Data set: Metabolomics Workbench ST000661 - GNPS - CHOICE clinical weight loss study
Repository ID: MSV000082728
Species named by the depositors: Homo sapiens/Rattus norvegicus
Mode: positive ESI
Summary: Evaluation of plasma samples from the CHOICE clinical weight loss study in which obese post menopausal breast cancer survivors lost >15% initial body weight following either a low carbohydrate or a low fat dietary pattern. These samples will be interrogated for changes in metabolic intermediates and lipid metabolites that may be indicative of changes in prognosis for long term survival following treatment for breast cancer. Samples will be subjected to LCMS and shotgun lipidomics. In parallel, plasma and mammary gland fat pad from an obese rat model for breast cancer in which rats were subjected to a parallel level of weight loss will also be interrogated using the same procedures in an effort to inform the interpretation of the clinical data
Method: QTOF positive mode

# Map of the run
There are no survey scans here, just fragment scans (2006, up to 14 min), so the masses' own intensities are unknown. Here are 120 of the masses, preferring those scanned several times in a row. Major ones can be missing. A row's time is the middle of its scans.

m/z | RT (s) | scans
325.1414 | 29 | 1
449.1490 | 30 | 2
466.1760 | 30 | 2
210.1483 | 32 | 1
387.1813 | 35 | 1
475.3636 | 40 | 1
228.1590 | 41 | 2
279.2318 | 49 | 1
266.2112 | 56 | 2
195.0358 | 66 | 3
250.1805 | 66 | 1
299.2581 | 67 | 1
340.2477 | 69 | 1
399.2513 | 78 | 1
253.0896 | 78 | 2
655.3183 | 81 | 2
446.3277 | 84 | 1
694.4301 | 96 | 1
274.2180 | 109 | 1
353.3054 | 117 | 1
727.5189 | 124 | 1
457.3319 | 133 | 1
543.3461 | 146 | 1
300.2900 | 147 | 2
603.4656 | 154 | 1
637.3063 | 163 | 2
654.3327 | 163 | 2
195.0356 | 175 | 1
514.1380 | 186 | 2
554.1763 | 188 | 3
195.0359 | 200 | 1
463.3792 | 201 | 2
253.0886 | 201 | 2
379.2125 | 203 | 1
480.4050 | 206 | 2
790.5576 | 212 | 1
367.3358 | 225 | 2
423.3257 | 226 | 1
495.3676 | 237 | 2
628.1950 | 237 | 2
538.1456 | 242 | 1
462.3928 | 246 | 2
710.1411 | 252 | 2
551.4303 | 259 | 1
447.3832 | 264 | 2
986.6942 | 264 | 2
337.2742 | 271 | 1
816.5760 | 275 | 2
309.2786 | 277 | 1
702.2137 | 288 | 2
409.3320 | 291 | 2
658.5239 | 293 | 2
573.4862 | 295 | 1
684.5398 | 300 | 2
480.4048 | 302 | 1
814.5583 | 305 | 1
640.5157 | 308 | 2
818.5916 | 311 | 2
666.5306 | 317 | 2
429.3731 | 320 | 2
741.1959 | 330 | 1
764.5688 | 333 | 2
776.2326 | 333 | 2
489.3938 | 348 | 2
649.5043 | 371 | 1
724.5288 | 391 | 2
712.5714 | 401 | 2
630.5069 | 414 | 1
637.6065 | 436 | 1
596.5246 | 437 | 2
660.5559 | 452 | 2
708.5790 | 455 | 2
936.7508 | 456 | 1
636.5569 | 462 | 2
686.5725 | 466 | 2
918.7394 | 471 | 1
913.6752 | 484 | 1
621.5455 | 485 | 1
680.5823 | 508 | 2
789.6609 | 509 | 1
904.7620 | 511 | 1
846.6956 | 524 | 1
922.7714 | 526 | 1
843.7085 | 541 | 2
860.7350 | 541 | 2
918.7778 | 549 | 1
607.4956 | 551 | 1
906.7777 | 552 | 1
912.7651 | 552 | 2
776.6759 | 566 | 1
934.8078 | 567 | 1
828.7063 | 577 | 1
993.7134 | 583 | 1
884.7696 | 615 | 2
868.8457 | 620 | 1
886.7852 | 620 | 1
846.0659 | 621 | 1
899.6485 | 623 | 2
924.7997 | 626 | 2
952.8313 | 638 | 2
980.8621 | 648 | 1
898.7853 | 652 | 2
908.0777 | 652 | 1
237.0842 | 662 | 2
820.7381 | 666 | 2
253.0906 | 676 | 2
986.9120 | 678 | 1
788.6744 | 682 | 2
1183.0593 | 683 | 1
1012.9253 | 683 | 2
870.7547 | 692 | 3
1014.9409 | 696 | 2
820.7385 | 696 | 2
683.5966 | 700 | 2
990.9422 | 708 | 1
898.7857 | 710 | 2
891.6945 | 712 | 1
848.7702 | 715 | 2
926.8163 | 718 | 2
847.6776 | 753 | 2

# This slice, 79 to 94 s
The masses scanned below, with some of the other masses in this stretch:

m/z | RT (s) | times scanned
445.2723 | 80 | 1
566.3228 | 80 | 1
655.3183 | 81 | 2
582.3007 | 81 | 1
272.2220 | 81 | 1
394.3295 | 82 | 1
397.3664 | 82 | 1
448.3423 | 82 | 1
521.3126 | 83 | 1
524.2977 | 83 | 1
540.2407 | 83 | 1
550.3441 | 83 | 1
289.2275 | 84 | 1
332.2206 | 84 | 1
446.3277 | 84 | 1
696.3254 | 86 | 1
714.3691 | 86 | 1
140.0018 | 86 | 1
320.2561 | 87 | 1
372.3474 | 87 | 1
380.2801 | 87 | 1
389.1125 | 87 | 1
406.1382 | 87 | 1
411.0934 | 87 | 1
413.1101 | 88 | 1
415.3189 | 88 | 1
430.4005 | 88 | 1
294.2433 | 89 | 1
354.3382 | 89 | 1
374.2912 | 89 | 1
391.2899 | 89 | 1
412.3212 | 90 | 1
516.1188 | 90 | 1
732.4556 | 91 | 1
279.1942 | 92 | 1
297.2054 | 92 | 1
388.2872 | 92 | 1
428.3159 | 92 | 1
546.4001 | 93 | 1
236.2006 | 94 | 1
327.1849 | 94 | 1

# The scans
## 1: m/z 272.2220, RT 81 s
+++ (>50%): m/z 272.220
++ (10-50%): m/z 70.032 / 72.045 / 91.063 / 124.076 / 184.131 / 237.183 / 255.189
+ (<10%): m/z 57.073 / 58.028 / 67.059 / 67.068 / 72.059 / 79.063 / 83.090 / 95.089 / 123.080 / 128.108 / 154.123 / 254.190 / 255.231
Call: By mass alone: 154.123 C9H16NO+, 128.108 C7H14NO+, 72.045 C3H6NO+. No formula scored well. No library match.

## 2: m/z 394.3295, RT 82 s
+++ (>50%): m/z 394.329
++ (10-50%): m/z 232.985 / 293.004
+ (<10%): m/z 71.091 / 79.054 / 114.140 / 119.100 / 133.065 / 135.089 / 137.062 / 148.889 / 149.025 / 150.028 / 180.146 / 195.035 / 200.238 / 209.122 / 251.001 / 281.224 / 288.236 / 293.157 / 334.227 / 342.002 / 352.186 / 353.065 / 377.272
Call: Tentative composition C22H45NNaO3+. Another ion of the same compound would help confirm this.

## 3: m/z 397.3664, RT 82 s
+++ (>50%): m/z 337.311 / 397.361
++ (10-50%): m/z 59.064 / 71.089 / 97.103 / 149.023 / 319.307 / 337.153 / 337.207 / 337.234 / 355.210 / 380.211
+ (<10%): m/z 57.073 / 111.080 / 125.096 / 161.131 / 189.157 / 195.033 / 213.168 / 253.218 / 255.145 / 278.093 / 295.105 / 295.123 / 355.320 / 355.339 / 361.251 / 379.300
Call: Tentative composition C25H49O3+.

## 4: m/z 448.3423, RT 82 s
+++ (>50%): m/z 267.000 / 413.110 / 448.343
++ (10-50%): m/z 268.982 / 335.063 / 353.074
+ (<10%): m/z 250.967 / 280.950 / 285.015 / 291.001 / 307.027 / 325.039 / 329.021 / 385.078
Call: Tentative composition C27H46NO4+. A better scan would help confirm this. Some main peaks are unassigned, so the spectrum may be mixed.

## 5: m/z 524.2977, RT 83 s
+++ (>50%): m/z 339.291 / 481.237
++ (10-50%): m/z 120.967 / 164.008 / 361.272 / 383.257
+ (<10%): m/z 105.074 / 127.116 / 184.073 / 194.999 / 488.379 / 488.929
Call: Tentative composition C24H47NO9P+. The call may need more than this one scan.

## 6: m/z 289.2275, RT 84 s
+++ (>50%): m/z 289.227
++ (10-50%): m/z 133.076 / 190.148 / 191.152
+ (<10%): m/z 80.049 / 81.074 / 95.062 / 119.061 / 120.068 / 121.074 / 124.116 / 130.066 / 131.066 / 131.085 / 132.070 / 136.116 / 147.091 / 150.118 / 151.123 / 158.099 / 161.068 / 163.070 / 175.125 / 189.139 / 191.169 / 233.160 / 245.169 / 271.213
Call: C18H29N2O+; most likely C18H28N2O as [M+H]+. No structure assigned.

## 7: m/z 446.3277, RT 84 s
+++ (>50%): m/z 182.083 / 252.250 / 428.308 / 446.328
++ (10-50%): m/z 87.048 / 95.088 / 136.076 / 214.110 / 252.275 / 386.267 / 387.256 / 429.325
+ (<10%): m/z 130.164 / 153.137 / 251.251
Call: Tentative composition C27H44NO4+. A better scan would help confirm this.

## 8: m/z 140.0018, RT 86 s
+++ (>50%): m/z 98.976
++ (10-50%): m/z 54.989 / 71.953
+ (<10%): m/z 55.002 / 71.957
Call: Likely inorganic or metal-containing ion.

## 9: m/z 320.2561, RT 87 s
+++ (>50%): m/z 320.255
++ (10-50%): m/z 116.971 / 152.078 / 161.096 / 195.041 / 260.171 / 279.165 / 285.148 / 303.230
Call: Composition C18H35NNaO2+; not identified further. Another ion of the same compound would help confirm this.

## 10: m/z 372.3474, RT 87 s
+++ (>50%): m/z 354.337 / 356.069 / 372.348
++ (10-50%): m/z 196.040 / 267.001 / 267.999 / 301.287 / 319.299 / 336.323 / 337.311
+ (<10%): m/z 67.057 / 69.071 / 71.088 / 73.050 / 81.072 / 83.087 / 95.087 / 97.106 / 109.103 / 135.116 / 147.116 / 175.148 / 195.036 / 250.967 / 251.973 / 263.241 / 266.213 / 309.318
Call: Composition C22H46NO3+; not identified further.

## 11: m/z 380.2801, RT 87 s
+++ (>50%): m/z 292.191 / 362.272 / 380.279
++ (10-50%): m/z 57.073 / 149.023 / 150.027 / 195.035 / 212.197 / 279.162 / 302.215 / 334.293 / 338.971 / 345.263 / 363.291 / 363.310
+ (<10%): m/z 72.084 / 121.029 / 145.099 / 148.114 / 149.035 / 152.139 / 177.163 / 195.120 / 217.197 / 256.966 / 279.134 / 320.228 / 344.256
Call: Tentative composition C22H38NO4+.

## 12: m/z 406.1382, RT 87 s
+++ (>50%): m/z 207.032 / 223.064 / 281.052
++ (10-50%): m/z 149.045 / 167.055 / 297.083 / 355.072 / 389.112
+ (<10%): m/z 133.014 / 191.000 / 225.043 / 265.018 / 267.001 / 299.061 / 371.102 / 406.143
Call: Mass differences fit NH3 to 389.112. No formula scored well. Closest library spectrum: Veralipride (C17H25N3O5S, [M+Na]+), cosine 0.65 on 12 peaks; too weak to name it.

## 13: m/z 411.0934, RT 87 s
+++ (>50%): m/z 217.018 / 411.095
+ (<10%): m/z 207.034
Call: No formula scored well. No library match.

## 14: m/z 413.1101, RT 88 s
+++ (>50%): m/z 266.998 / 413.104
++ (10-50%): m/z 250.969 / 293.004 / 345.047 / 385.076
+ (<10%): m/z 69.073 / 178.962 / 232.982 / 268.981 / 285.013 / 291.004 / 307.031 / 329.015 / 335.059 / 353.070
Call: Likely siloxane background ion.

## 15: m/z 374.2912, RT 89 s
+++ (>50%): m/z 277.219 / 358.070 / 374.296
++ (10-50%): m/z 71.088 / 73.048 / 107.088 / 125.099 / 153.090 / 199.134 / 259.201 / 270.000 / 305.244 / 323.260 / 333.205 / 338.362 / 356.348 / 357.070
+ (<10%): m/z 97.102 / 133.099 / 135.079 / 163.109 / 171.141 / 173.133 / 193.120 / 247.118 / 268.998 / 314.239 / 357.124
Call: By mass alone: 173.133 C13H17+, 97.102 C7H13+. No formula scored well. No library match.

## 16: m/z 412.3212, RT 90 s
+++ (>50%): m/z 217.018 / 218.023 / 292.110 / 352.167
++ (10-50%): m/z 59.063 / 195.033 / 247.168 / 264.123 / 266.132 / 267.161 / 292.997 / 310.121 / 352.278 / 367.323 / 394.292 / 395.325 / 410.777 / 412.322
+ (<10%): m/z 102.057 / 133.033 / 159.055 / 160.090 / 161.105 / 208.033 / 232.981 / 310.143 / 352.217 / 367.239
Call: Tentative composition C27H42NO2+.

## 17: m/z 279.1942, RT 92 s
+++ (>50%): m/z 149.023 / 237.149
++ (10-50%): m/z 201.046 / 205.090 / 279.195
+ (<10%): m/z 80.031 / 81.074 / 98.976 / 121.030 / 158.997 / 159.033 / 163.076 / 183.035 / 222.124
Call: Mass differences fit C3H6 to 237.149. Tentative formulas, best first: C17H27O3+ 0.31. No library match.

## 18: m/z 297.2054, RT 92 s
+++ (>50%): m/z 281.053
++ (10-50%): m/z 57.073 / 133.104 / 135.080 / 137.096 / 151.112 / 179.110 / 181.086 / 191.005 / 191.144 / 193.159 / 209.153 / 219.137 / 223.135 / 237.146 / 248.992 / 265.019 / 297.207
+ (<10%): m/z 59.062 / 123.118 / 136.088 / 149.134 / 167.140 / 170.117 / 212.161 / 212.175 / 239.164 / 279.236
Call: Tentative composition C17H29O4+.

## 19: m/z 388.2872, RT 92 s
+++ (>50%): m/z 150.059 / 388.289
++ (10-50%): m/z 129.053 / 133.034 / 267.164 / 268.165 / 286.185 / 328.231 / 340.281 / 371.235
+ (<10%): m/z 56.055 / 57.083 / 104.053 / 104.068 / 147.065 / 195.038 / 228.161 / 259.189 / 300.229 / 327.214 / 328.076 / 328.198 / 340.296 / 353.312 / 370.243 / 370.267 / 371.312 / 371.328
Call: [M+H]+ of C21H41NO3S; probably Met-C16:0, CCCCCCCCCCCCCCCC(=O)NC(CCSC)C(=O)O or a near isomer.

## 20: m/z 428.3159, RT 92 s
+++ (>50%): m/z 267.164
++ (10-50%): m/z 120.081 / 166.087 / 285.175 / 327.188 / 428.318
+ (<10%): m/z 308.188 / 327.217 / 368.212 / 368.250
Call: Tentative formulas, best first: C27H42NO3+ 0.62. Top candidate: [M+H]+ of C27H41NO3. Under C27H42NO3+: peaks explained: 166.087 C9H12NO2+, 120.081 C8H10N+. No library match.

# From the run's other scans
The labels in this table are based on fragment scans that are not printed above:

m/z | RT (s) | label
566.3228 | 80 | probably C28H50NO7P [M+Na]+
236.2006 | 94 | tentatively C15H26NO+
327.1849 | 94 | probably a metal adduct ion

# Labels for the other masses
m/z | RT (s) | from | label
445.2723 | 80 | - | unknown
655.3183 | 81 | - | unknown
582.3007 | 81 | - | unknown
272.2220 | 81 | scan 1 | unknown
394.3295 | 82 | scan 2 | tentatively C22H45NNaO3+
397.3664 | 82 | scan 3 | tentatively C25H49O3+
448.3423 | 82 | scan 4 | tentatively C27H46NO4+ (the spectrum may be mixed)
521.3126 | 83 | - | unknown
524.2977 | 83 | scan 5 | tentatively C24H47NO9P+
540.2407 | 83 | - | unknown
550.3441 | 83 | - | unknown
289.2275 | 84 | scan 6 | probably C18H28N2O [M+H]+
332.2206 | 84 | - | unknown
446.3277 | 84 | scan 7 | tentatively C27H44NO4+
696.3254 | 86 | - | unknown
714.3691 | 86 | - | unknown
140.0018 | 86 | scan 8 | probably an inorganic or metal-containing ion
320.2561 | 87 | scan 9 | probably C18H35NNaO2+
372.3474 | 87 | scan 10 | probably C22H46NO3+
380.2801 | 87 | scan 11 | tentatively C22H38NO4+
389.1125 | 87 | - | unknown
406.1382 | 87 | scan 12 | unknown
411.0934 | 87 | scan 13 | unknown
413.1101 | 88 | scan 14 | probably a siloxane background ion
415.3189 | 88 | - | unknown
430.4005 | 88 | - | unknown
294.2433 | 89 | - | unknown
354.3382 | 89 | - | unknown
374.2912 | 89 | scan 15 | unknown
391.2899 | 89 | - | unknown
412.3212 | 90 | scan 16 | tentatively C27H42NO2+
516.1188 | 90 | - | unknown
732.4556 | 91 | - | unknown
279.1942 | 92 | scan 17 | unknown
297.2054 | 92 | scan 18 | tentatively C17H29O4+
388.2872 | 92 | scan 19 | likely Met-C16:0 or an isomer, C21H41NO3S [M+H]+
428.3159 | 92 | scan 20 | unknown
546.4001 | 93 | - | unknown